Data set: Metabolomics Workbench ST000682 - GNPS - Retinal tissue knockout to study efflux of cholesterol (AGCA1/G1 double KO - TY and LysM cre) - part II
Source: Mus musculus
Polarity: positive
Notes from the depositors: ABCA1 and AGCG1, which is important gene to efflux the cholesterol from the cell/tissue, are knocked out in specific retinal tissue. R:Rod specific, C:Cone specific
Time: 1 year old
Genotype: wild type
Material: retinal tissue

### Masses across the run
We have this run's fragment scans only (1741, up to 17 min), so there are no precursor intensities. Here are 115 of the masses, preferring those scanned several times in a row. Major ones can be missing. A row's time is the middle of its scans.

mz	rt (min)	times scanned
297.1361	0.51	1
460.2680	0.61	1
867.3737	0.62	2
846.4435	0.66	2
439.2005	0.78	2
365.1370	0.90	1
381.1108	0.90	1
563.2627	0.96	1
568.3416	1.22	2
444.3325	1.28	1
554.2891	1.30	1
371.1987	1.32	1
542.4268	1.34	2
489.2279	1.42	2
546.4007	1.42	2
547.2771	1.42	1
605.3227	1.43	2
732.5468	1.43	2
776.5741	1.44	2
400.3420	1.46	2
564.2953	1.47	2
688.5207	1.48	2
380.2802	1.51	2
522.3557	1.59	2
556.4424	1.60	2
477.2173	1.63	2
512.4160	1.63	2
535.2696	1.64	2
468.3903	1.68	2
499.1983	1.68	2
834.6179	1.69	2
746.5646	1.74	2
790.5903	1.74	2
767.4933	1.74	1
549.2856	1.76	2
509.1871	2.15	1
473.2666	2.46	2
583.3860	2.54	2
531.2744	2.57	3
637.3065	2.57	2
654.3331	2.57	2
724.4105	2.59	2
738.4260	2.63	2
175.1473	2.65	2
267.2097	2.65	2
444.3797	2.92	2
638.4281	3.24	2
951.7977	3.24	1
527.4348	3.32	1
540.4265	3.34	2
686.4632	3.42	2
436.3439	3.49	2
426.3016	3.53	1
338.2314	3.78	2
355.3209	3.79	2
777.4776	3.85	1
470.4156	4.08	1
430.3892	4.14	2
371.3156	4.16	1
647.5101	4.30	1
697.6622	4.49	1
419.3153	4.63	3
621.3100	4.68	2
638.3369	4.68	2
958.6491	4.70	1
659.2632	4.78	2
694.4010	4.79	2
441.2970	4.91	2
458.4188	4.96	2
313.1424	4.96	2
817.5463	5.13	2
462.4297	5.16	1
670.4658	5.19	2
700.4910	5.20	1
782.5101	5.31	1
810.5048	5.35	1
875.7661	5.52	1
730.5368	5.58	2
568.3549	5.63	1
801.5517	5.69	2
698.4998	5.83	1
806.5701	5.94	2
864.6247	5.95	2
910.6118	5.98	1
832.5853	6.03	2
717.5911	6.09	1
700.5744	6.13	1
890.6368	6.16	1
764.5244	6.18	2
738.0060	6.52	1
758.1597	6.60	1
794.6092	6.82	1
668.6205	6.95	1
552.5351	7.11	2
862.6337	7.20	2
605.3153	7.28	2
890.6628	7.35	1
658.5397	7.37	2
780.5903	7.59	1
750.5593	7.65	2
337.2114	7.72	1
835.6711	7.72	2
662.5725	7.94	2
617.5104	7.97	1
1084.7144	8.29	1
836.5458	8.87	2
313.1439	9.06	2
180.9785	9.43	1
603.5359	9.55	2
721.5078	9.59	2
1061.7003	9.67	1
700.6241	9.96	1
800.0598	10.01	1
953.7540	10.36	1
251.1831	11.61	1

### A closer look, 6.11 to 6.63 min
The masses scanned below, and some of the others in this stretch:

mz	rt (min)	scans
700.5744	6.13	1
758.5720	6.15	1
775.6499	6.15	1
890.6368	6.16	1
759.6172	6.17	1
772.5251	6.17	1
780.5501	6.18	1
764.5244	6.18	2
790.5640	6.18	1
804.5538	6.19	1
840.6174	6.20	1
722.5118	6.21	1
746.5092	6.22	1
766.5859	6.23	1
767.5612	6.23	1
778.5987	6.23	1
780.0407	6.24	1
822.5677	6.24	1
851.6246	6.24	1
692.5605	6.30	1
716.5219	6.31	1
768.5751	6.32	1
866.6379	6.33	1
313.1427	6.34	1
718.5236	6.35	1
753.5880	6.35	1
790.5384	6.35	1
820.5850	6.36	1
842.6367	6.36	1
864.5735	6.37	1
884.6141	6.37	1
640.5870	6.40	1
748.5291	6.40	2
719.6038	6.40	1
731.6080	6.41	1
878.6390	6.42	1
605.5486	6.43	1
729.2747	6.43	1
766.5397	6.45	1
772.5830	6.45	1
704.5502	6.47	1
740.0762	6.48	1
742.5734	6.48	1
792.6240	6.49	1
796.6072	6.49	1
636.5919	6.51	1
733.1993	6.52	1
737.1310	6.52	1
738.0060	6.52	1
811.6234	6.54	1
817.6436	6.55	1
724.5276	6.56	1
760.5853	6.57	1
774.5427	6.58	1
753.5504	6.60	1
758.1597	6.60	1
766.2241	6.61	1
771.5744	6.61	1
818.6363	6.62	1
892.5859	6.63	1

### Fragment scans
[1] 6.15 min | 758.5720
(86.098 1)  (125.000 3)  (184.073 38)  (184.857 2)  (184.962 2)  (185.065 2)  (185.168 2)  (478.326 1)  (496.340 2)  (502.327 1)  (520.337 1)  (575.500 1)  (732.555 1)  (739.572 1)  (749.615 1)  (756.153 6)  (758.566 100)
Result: Level 3: PC 34:2 | C42H80NO8P | [M+H]+.
Annotated peaks:
  m/z 125.000 C2H6O4P+
  m/z 184.073 C5H15NO4P+
  m/z 496.340 C24H51NO7P+
  m/z 758.566 C42H81NO8P+ precursor

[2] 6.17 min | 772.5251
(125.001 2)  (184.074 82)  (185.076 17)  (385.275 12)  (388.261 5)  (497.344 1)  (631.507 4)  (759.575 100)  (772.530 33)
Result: Composition C45H75NO7P+; not identified further.

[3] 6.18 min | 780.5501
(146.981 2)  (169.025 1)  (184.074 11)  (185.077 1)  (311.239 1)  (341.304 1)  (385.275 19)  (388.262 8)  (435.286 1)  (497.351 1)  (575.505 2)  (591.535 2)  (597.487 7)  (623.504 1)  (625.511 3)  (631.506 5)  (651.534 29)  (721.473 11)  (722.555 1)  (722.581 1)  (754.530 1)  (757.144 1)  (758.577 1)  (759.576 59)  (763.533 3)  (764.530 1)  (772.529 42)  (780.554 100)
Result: Appears at about the same time as scan 1, and together they fit one molecule, C42H80NO8P, as [M+H]+ there and [M+Na]+ here. So this ion is probably C42H80NNaO8P+.

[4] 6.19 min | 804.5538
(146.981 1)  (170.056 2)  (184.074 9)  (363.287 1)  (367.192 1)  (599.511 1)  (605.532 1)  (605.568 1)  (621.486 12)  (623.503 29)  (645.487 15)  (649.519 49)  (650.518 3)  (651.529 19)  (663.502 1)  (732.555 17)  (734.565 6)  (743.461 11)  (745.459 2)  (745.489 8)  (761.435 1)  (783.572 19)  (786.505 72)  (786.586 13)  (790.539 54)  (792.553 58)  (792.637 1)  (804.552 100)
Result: C44H80NNaO8P+; most likely C44H80NO8P as [M+Na]+. No structure assigned. Estimated probability 0.82. Likely class: Glycerophospholipids. A better scan would help confirm this.
Annotated peaks:
  m/z 790.539 C43H78NNaO8P+
  m/z 804.552 C44H80NNaO8P+ precursor

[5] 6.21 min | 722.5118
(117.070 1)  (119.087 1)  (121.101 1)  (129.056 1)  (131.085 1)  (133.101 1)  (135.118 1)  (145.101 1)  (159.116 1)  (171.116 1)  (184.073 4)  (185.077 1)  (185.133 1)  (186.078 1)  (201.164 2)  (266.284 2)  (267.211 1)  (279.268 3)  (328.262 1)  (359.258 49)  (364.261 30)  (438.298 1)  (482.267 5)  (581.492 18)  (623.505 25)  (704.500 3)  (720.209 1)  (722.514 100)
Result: Composition C41H73NO7P+; not identified further. Estimated probability 1.00. Likely class: Glycerophospholipids.
Annotated peaks:
  m/z 184.073 C5H15NO4P+
  m/z 266.284 C18H36N+
  m/z 279.268 C19H35O+
  m/z 359.258 C23H35O3+
  m/z 482.267 C25H41NO6P+
  m/z 623.505 C41H67O4+
  m/z 704.500 C41H71NO6P+
  m/z 722.514 C41H73NO7P+ precursor

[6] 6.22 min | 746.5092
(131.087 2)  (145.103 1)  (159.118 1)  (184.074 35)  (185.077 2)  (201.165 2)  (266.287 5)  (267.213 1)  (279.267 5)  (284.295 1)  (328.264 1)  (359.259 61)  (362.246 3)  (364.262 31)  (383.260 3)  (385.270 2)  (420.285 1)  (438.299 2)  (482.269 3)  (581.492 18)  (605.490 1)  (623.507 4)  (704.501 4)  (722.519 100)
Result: Best ion formula, uncertain: C43H73NO7P+. A better scan would help confirm this. Estimated probability 0.76.
Annotated peaks:
  m/z 184.074 C5H15NO4P+
  m/z 266.287 C18H36N+
  m/z 279.267 C19H35O+
  m/z 359.259 C23H35O3+
  m/z 623.507 C41H67O4+

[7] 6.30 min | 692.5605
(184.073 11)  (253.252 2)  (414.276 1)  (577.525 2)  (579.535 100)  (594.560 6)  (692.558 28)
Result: Reads as inorganic or metal-containing ion. A better scan would help confirm this. Estimated probability 0.75.

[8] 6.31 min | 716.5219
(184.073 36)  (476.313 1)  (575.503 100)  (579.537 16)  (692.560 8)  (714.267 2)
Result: Best ion formula, uncertain: C39H75NO8P+. Estimated probability 0.87. Likely class: Glycerophospholipids.
Annotated peaks:
  m/z 184.073 C5H15NO4P+
  m/z 575.503 C37H67O4+
  m/z 579.537 C37H71O4+

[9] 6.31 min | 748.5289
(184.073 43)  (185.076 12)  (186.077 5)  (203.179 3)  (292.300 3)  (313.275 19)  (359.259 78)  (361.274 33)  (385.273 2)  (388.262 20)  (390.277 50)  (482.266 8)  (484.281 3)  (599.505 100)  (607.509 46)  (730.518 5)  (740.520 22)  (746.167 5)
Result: Composition C43H75NO7P+; not identified further. Estimated probability 1.00. Likely class: Glycerophospholipids.
Annotated peaks:
  m/z 184.073 C5H15NO4P+
  m/z 313.275 C19H37O3+
  m/z 359.259 C23H35O3+
  m/z 361.274 C23H37O3+
  m/z 482.266 C25H41NO6P+
  m/z 599.505 C39H67O4+
  m/z 607.509 C41H67O3+
  m/z 730.518 C43H73NO6P+

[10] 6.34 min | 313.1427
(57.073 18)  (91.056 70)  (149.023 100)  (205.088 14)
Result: Likely Benzyl butyl phthalate, CCCCOC(=O)c1ccccc1C(=O)OCc1ccccc1 or a close isomer (C19H20O4, [M+H]+). Estimated probability 0.81. Likely class: Benzene and substituted derivatives.
Candidates for C19H20O4 [M+H]+, with the chance of each:
  0.45 Benzyl butyl phthalate, CCCCOC(=O)c1ccccc1C(=O)OCc1ccccc1
  0.55 something else
Annotated peaks:
  m/z 149.023 C8H5O3+
  m/z 205.088 C12H13O3+

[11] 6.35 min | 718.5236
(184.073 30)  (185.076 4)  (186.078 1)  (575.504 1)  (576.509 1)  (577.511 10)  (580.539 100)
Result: Best ion formula, uncertain: C42H72NO8+.

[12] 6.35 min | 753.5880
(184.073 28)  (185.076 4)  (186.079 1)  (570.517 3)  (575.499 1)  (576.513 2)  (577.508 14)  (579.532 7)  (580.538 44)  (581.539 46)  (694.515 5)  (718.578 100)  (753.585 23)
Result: Tentatively the lipid SM 36:1;O2 (C41H83N2O6P, [M+Na]+). Estimated probability 0.50.
Annotated peaks:
  m/z 694.515 C38H74NNaO6P+
  m/z 753.585 C41H83N2NaO6P+ precursor

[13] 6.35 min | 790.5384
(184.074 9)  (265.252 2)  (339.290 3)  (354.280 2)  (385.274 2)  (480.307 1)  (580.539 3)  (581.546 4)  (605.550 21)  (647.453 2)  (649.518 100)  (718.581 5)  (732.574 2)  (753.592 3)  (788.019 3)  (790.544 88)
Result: Best ion formula, uncertain: C45H77NO8P+.

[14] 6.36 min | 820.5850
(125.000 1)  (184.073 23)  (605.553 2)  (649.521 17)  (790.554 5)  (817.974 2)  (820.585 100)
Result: Composition C47H83NO8P+; not identified further. Estimated probability 0.90. Likely class: Glycerophospholipids.
Annotated peaks:
  m/z 184.073 C5H15NO4P+
  m/z 605.553 C39H73O4+
  m/z 820.585 C47H83NO8P+ precursor

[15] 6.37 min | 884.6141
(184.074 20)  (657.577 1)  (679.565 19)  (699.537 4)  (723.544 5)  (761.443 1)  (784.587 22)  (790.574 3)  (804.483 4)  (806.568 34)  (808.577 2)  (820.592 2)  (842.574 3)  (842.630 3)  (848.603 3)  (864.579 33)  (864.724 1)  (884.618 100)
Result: [M+H]+ of PC 44:9, C52H86NO8P (rule-based lipid annotation).
Annotated peaks:
  m/z 184.074 C5H15NO4P+
  m/z 790.574 C46H81NO7P+
  m/z 806.568 C46H81NO8P+
  m/z 820.592 C47H83NO8P+
  m/z 842.574 C49H81NO8P+
  m/z 884.618 C52H87NO8P+ precursor

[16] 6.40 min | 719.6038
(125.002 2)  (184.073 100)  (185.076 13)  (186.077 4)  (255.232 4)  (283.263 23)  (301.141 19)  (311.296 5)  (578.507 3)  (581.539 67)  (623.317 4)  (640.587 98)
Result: Fragments are those of a sphingomyelin. Mass fits SM 35:0;O2, C40H83N2O6P, as [M+H]+. Only the total of carbons and double bonds is known.
Annotated peaks:
  m/z 184.073 C5H15NO4P+
  m/z 283.263 C18H35O2+
  m/z 311.296 C20H39O2+

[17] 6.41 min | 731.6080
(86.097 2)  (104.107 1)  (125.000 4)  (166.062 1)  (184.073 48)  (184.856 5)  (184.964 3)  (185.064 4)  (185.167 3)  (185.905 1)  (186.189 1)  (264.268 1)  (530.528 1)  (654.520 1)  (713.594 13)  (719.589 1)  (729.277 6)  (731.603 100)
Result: Comes out with scan 12, and the two masses fit one molecule, C41H83N2O6P, as [M+Na]+ there and [M+H]+ here. Level 3: SM 36:1;O2 | C41H83N2O6P | [M+H]+.
Annotated peaks:
  m/z 184.073 C5H15NO4P+
  m/z 713.594 C41H82N2O5P+
  m/z 731.603 C41H84N2O6P+ precursor

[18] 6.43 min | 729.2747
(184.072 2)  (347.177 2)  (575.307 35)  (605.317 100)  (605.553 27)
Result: Candidate ion formulas, none certain: C38H41N4O11+ 0.09.

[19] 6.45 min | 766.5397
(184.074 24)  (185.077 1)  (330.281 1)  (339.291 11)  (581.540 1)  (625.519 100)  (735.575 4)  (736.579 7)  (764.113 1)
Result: Composition C43H77NO8P+; not identified further. Estimated probability 1.00. Likely class: Glycerophospholipids.
Annotated peaks:
  m/z 184.074 C5H15NO4P+
  m/z 339.291 C21H39O3+
  m/z 625.519 C41H69O4+

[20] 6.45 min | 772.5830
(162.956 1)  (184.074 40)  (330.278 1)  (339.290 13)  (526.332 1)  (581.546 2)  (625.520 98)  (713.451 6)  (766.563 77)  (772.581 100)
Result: C43H83NO8P+; most likely C43H82NO8P as [M+H]+. No structure assigned. Estimated probability 0.88. Likely class: Glycerophospholipids.
Annotated peaks:
  m/z 184.074 C5H15NO4P+
  m/z 339.290 C21H39O3+
  m/z 772.581 C43H83NO8P+ precursor

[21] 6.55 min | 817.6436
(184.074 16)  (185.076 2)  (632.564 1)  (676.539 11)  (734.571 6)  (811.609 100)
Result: Best ion formula, uncertain: C45H90N2O8P+. Some main peaks are unassigned, so the spectrum may be mixed.

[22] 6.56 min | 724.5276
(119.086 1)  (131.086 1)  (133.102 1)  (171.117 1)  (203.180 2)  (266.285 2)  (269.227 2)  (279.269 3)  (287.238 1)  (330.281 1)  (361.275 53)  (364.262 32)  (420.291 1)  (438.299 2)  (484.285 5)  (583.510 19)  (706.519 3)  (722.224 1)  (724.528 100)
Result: Tentatively the lipid PE O-36:5 (C41H74NO7P, [M+H]+). Estimated probability 0.59.
Annotated peaks:
  m/z 203.180 C15H23+
  m/z 266.285 C18H36N+
  m/z 279.269 C19H35O+
  m/z 361.275 C23H37O3+
  m/z 484.285 C25H43NO6P+
  m/z 583.510 C39H67O3+
  m/z 706.519 C41H73NO6P+
  m/z 724.528 C41H75NO7P+ precursor

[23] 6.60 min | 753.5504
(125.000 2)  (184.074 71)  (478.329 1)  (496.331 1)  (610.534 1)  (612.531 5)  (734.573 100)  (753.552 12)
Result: Best ion formula, uncertain: C42H78N2O7P+. Some main peaks are unassigned, so the spectrum may be mixed.

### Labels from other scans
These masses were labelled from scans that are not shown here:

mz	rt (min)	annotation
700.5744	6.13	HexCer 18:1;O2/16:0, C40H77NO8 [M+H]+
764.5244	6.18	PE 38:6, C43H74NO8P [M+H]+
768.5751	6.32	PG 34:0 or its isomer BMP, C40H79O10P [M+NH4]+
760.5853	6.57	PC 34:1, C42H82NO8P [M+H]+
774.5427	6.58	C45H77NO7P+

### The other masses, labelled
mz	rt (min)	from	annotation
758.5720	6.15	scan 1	PC 34:2, C42H80NO8P [M+H]+
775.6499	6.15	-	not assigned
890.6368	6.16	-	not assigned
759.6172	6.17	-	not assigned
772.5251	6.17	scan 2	probably C45H75NO7P+
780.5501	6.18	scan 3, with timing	probably [M+Na]+ of the molecule that gives 758.5720 (PC 34:2)
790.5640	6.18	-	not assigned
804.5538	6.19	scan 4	probably C44H80NO8P [M+Na]+
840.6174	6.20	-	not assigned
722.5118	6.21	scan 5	C41H73NO7P+
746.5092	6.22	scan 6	tentatively C43H73NO7P+
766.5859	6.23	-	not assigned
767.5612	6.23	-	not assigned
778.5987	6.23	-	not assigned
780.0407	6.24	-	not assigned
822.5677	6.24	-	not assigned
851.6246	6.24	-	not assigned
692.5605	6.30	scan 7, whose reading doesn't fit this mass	not assigned
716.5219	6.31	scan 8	tentatively C39H75NO8P+
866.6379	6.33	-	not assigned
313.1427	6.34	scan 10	likely Benzyl butyl phthalate or an isomer, C19H20O4 [M+H]+, usually a lab contaminant
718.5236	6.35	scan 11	tentatively C42H72NO8+
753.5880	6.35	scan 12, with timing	probably [M+Na]+ of the molecule that gives 731.6080 (SM 36:1;O2)
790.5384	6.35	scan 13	tentatively C45H77NO8P+
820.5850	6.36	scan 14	C47H83NO8P+
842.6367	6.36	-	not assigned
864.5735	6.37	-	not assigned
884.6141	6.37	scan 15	PC 44:9, C52H86NO8P [M+H]+
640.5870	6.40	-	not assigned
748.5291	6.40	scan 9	C43H75NO7P+
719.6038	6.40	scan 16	SM 35:0;O2, C40H83N2O6P [M+H]+
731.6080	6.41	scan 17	SM 36:1;O2, C41H83N2O6P [M+H]+
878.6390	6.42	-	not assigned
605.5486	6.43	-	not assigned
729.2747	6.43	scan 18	not assigned
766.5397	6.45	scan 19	C43H77NO8P+
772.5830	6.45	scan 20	probably C43H82NO8P [M+H]+
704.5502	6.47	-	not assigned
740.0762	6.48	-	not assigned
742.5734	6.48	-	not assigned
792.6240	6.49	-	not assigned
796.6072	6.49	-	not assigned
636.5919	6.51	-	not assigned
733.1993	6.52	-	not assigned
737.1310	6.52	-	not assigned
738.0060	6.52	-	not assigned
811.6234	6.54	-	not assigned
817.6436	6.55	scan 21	tentatively C45H90N2O8P+ (the spectrum may be mixed)
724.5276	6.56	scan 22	tentatively PE O-36:5, C41H74NO7P [M+H]+
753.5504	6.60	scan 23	tentatively C42H78N2O7P+ (the spectrum may be mixed)
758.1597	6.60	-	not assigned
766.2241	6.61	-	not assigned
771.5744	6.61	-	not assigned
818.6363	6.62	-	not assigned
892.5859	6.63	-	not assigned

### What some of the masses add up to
- At 6.15 min, 2 masses probably come from one molecule, PC 34:2 (C42H80NO8P): 758.5720 [M+H]+ and 780.5501 [M+Na]+.
- At 6.41 min, 2 masses probably come from one molecule, SM 36:1;O2 (C41H83N2O6P): 731.6080 [M+H]+ and 753.5880 [M+Na]+.